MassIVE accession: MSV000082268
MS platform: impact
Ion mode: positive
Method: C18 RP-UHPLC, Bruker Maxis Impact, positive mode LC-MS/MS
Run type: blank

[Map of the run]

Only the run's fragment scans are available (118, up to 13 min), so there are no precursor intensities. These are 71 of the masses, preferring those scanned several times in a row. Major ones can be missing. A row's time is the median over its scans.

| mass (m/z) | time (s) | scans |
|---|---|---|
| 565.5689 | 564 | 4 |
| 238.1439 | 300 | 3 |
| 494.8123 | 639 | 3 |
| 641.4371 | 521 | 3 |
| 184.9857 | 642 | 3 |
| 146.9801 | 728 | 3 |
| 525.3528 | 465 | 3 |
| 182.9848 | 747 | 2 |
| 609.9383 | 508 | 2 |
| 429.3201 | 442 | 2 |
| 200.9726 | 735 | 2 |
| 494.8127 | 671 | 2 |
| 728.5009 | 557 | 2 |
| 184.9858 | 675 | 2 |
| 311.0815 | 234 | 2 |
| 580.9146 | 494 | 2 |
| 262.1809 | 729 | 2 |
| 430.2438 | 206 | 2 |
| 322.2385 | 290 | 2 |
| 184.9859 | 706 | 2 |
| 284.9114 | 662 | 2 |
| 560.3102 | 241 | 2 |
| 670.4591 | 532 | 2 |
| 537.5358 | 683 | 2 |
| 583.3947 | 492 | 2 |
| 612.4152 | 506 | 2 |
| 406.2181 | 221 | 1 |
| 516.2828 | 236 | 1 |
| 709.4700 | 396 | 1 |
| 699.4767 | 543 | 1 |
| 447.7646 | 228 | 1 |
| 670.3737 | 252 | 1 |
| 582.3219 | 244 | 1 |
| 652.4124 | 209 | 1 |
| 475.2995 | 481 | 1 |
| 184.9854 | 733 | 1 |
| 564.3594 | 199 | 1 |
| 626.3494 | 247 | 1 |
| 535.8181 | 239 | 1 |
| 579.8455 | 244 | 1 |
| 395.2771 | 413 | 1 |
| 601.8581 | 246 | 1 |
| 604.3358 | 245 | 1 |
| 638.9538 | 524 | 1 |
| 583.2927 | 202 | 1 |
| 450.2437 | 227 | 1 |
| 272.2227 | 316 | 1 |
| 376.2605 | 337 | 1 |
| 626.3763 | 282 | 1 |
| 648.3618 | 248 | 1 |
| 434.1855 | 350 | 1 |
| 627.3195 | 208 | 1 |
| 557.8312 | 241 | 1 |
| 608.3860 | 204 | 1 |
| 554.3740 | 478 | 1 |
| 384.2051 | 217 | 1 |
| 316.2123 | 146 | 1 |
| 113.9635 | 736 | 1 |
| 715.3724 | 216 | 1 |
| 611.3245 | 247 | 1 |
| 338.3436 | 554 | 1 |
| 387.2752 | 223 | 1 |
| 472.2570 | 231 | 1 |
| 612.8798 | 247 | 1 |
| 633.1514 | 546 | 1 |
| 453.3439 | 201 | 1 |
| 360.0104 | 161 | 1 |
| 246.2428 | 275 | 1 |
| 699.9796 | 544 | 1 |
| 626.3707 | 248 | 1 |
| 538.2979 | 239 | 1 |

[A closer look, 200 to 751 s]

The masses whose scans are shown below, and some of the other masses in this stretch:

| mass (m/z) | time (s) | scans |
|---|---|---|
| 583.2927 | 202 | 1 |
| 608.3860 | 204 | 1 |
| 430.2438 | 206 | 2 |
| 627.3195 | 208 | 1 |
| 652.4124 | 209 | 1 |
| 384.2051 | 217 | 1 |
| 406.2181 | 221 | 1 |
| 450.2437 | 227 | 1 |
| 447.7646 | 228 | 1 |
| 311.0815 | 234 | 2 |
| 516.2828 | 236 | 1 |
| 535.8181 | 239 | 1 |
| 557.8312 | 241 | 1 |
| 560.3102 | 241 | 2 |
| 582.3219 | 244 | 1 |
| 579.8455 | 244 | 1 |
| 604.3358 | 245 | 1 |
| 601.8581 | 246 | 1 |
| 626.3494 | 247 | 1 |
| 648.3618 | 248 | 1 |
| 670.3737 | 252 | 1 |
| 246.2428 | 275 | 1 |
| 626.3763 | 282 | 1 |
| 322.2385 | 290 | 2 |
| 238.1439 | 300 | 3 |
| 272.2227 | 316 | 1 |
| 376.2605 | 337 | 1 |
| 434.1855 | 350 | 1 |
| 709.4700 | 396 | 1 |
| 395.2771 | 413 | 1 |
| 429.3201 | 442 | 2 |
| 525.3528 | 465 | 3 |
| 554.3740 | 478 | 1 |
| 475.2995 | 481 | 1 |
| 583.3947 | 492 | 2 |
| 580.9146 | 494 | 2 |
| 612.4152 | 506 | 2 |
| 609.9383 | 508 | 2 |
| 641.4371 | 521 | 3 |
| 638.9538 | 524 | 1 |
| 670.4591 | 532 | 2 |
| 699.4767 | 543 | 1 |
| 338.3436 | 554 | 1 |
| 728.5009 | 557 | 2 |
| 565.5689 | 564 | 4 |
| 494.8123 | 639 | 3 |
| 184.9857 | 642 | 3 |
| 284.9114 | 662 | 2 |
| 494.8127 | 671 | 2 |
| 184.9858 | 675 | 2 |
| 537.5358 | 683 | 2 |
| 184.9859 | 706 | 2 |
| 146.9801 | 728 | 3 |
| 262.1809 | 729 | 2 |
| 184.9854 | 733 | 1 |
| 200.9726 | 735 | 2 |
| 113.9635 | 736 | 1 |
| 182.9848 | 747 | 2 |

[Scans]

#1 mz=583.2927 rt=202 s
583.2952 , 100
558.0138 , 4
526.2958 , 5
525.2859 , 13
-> Best ion formula, uncertain: C34H39N4O5+. (p = 0.54).
Ranked candidates for C34H38N4O5 [M+H]+:
- Avenciguat, CCOc1c(C(=O)O)cnn1-c1cccc(-c2cccc(C)c2OCc2ccc3c(c2C)CCN(C2CCOCC2)C3)n1 0.11
- other 0.89

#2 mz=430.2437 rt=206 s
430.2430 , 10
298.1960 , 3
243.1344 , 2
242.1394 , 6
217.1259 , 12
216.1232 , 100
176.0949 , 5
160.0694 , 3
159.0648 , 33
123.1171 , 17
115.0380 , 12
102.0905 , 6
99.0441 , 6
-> Likely COC(=O)CCC(=O)OCCN1C(C)(C)CC(OC(=O)CCC(=O)OC)CC1(C)C (C21H35NO8, [M+H]+). (p = 0.78). Class: Carboxylic acids and derivatives.
Ranked candidates for C21H35NO8 [M+H]+:
- COC(=O)CCC(=O)OCCN1C(C)(C)CC(OC(=O)CCC(=O)OC)CC1(C)C 0.78
- other 0.22

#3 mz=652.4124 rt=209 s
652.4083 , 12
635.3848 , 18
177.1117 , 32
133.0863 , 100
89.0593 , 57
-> Neutral losses: NH3 to 635.3848. [M+NH4]+ of C28H58O15; best candidate, uncertain: HO-PEG14-OH, OCCOCCOCCOCCOCCOCCOCCOCCOCCOCCOCCOCCOCCOCCO. (p = 0.62). Class: Organooxygen compounds.
Ranked candidates for C28H58O15 [M+NH4]+:
- HO-PEG14-OH, OCCOCCOCCOCCOCCOCCOCCOCCOCCOCCOCCOCCOCCOCCO 0.62
- other 0.38

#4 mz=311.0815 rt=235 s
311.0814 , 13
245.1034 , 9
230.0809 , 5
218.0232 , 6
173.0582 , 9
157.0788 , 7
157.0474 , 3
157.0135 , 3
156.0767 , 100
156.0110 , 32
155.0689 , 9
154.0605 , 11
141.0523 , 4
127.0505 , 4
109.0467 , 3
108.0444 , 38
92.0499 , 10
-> Likely Sulfadimethoxine, COc1cc(NS(=O)(=O)c2ccc(N)cc2)nc(OC)n1 (C12H14N4O4S, [M+H]+). (p = 0.79). Class: Benzene and substituted derivatives.
Ranked candidates for C12H14N4O4S [M+H]+:
- Sulfadimethoxine, COc1cc(NS(=O)(=O)c2ccc(N)cc2)nc(OC)n1 0.79
- sulphamoprine, COc1cc(OC)nc(NS(=O)(=O)c2ccc(N)cc2)n1 0.09
- Sulfadoxine, COc1ncnc(NS(=O)(=O)c2ccc(N)cc2)c1OC 0.05
- other 0.07

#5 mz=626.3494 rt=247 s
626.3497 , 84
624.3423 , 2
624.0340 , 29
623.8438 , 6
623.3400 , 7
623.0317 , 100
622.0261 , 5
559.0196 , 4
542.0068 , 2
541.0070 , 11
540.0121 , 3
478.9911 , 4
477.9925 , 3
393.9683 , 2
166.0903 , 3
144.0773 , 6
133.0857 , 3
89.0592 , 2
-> Best ion formula, uncertain: C32H52NO11+. This scan alone may not settle the call. Some main peaks are unassigned, so the spectrum may be mixed.

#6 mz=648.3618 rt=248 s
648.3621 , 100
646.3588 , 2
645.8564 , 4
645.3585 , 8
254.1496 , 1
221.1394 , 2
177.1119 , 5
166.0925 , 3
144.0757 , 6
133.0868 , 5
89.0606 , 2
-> By mass alone: 144.0757 C5H10N3O2+, 89.0606 C4H9O2+. Often a marker: 89.0606 (polyethylene glycol unit); isomers are possible.

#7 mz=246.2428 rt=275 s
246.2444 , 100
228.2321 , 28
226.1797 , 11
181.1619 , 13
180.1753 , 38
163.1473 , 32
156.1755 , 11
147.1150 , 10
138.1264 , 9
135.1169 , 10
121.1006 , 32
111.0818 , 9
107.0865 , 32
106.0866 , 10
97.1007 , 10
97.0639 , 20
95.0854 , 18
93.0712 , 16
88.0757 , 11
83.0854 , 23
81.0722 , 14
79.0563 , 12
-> Neutral losses: H2O to 228.2321. C14H32NO2+; most likely C14H31NO2 as [M+H]+. No structure assigned. (p = 0.76)

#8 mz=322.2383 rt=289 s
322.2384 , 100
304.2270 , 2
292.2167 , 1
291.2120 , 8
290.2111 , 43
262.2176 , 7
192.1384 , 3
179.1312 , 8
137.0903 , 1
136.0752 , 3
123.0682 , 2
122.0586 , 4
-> Neutral losses: CH4O to 290.2111, C2H4O2 to 262.2176. Tentatively methyl 12-(5-hydroxy-6-methyl-2-pyridinyl)dodecanoate, COC(=O)CCCCCCCCCCCc1ccc(O)c(C)n1 or a related isomer (C19H31NO3, [M+H]+). (p = 0.51).
Ranked candidates for C19H31NO3 [M+H]+:
- methyl 12-(5-hydroxy-6-methyl-2-pyridinyl)dodecanoate, COC(=O)CCCCCCCCCCCc1ccc(O)c(C)n1 0.27
- other 0.73

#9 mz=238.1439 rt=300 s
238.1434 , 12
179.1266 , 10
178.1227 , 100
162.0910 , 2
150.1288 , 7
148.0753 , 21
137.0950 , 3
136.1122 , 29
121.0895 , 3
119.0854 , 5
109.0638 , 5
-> Neutral losses: C2H4O2 to 178.1227. C13H20NO3+; most likely C13H19NO3 as [M+H]+. No structure assigned. (p = 0.86)

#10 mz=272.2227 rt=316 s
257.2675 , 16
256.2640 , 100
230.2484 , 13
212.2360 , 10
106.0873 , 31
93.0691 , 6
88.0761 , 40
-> Best ion formula, uncertain: C15H30NO3+. Some main peaks are unassigned, so the spectrum may be mixed.

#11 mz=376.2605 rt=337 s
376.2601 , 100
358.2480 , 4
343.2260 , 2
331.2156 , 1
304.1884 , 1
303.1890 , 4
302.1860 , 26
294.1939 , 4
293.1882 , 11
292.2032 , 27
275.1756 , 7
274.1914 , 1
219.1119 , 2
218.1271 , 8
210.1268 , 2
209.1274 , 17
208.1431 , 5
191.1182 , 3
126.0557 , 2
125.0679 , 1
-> Neutral losses: H2O to 358.2480. Likely CC(C)(C)C(=O)Nc1cc(NC(=O)C(C)(C)C)cc(NC(=O)C(C)(C)C)c1 (C21H33N3O3, [M+H]+). (p = 0.70).
Ranked candidates for C21H33N3O3 [M+H]+:
- CC(C)(C)C(=O)Nc1cc(NC(=O)C(C)(C)C)cc(NC(=O)C(C)(C)C)c1 0.70
- other 0.30

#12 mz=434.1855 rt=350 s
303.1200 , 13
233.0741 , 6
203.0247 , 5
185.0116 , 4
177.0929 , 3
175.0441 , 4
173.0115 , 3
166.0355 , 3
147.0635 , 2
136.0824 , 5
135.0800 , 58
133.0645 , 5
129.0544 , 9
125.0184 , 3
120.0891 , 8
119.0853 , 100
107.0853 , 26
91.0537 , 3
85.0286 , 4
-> By mass alone: 119.0853 C9H11+, 107.0853 C8H11+.

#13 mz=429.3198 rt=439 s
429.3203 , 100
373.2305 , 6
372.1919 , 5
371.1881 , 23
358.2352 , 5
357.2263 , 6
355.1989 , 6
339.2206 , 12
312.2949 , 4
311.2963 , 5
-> Best ion formula, uncertain: C24H45O6+. This scan alone may not settle the call.

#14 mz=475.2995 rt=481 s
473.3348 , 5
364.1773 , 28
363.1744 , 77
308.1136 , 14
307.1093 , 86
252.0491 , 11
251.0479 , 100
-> C28H44O4P+; most likely C28H43O4P as [M+H]+. No structure assigned.

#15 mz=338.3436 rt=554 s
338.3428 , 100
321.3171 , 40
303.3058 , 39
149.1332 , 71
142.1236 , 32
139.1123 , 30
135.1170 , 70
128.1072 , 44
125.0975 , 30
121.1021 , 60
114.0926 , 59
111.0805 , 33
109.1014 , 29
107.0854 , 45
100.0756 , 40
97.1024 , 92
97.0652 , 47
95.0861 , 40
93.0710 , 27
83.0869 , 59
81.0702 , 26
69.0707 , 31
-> Neutral losses: NH3 to 321.3171, H2O + NH3 to 303.3058. The ion is C22H44NO+. (p = 1.00) Class: Fatty Acyls.

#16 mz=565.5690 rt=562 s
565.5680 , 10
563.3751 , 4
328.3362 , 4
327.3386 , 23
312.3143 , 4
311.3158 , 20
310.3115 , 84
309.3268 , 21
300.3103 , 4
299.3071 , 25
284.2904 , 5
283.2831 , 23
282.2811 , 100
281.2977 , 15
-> The ion is C36H73N2O2+.

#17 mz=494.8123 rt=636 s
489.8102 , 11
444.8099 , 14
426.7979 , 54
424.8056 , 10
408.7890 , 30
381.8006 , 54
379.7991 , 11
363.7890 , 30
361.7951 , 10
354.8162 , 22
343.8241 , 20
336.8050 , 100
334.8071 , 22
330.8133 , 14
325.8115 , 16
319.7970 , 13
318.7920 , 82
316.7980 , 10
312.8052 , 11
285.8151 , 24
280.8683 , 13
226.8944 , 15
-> Likely inorganic or metal-containing ion. (p = 0.80)

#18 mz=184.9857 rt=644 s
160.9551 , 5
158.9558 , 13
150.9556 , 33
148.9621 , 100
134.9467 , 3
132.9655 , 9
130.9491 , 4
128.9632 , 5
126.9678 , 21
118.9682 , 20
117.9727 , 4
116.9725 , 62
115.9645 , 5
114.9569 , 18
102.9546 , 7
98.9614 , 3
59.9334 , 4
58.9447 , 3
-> Likely inorganic or metal-containing ion. (p = 0.80)

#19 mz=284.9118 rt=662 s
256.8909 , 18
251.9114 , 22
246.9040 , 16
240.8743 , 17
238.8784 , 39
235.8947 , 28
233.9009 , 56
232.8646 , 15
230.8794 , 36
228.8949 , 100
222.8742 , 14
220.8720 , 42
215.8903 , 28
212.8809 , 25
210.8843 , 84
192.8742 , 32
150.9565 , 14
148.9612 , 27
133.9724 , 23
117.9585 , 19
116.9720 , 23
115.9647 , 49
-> Likely inorganic or metal-containing ion. (p = 0.80)

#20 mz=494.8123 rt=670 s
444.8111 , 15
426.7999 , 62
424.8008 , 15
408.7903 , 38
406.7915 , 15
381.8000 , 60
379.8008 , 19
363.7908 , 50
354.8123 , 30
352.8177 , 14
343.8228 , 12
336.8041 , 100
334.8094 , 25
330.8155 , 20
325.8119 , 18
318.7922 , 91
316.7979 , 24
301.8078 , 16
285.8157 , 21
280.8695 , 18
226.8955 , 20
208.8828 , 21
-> Likely inorganic or metal-containing ion. (p = 0.80)

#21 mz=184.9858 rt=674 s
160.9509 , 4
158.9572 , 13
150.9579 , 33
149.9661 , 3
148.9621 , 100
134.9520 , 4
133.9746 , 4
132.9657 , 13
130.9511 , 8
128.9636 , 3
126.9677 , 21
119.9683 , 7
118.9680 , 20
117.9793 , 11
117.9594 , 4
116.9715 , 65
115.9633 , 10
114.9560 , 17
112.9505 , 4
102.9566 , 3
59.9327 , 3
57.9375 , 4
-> Likely inorganic or metal-containing ion. (p = 0.80)

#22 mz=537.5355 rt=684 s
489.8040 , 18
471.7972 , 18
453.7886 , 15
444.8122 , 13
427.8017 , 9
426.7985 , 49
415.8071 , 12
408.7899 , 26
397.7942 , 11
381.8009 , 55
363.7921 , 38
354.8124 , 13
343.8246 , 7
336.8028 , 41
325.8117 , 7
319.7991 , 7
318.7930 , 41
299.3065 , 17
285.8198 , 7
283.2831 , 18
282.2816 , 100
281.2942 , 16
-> The ion is C34H69N2O2+. This scan alone may not settle the call. Some main peaks are unassigned, so the spectrum may be mixed.

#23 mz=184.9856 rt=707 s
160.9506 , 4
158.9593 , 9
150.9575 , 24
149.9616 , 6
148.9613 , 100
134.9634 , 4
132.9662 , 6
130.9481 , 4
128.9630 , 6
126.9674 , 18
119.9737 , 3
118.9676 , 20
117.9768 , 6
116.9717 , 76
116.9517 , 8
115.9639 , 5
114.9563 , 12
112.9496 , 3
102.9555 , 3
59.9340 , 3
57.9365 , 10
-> Likely inorganic or metal-containing ion. (p = 0.80)

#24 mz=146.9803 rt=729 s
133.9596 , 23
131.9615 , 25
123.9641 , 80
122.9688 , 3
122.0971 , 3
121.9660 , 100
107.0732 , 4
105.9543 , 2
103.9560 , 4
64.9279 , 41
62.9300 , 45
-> Likely inorganic or metal-containing ion. (p = 0.80)

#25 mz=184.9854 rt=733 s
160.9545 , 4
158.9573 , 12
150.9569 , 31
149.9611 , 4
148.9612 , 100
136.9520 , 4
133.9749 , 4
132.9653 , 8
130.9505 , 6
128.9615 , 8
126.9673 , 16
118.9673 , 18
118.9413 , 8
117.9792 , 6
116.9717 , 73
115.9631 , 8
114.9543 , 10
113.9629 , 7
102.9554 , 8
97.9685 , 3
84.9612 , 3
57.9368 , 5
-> Likely inorganic or metal-containing ion. (p = 0.80)

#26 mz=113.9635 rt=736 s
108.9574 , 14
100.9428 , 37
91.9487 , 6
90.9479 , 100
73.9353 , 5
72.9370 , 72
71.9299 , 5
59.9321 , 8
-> Likely inorganic or metal-containing ion. (p = 0.80)

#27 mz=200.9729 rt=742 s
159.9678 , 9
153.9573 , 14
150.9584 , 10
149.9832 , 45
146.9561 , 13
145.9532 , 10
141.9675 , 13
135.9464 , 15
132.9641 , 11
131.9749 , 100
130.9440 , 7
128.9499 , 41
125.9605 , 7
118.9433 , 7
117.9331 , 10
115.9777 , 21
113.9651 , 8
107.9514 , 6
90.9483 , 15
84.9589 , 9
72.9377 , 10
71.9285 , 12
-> Likely inorganic or metal-containing ion. (p = 0.80)

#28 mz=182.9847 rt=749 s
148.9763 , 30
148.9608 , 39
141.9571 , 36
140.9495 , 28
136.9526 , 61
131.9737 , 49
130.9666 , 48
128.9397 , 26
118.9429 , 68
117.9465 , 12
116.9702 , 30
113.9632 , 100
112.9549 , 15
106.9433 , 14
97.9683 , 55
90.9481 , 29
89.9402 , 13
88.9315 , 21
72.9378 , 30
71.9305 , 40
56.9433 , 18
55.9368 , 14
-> Likely inorganic or metal-containing ion. (p = 0.80)

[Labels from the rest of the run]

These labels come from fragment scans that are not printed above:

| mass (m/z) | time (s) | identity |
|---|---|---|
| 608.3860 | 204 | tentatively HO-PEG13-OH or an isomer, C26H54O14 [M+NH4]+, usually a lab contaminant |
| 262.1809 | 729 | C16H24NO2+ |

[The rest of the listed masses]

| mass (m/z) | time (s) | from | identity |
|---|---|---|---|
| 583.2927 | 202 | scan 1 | tentatively C34H39N4O5+ |
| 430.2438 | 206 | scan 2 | likely COC(=O)CCC(=O)OCCN1C(C)(C)CC(OC(=O)CCC(=O)OC)CC1(C)C, C21H35NO8 [M+H]+, usually a lab contaminant |
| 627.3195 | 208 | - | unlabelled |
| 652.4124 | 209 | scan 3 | tentatively HO-PEG14-OH, C28H58O15 [M+NH4]+, usually a lab contaminant |
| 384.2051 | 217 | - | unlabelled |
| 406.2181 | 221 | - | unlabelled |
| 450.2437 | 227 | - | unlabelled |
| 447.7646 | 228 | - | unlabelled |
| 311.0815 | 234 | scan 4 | likely Sulfadimethoxine, C12H14N4O4S [M+H]+, often an added standard |
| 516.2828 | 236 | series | probably a PEG-type polymer or detergent, one of a series with steps of C2H4O |
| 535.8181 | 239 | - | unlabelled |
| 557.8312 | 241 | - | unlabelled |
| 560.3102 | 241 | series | probably a PEG-type polymer or detergent, one of a series with steps of C2H4O |
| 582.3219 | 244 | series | probably a PEG-type polymer or detergent, one of a series with steps of C2H4O |
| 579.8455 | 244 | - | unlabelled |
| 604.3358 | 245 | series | probably a PEG-type polymer or detergent, one of a series with steps of C2H4O |
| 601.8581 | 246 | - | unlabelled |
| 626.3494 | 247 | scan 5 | tentatively C32H52NO11+ (the spectrum may be mixed), in a PEG-type series, so probably a contaminant |
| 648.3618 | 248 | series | probably a PEG-type polymer or detergent, one of a series with steps of C2H4O |
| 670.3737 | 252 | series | probably a PEG-type polymer or detergent, one of a series with steps of C2H4O |
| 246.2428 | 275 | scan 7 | probably C14H31NO2 [M+H]+ |
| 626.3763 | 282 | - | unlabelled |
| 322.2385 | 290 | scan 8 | tentatively methyl 12-(5-hydroxy-6-methyl-2-pyridinyl)dodecanoate or an isomer, C19H31NO3 [M+H]+ |
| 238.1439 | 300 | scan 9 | probably C13H19NO3 [M+H]+ |
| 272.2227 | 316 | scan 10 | tentatively C15H30NO3+ (the spectrum may be mixed) |
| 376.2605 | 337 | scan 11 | likely CC(C)(C)C(=O)Nc1cc(NC(=O)C(C)(C)C)cc(NC(=O)C(C)(C)C)c1, C21H33N3O3 [M+H]+, usually a lab contaminant |
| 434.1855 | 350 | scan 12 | unlabelled |
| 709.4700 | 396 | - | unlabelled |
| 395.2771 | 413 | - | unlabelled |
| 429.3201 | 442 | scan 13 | tentatively C24H45O6+ |
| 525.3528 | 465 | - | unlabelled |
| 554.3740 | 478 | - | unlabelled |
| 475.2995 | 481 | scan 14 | probably C28H43O4P [M+H]+ |
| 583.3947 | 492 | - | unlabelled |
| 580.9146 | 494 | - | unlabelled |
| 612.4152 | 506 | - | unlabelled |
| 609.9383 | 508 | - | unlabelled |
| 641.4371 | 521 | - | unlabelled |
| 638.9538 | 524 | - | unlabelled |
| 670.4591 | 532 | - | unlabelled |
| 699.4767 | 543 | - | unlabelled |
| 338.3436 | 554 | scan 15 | C22H44NO+ |
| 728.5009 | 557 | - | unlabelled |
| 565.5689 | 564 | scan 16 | probably C36H73N2O2+ |
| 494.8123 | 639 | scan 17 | probably an inorganic or metal-containing ion |
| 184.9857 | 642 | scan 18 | probably an inorganic or metal-containing ion |
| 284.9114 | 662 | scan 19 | probably an inorganic or metal-containing ion |
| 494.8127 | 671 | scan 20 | probably an inorganic or metal-containing ion |
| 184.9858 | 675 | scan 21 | probably an inorganic or metal-containing ion |
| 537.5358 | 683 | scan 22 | probably C34H69N2O2+ (the spectrum may be mixed) |
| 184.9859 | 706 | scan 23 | probably an inorganic or metal-containing ion |
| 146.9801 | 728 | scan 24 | probably an inorganic or metal-containing ion |
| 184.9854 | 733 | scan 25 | probably an inorganic or metal-containing ion |
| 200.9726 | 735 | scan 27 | probably an inorganic or metal-containing ion |
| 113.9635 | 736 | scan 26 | probably an inorganic or metal-containing ion |
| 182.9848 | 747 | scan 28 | probably an inorganic or metal-containing ion |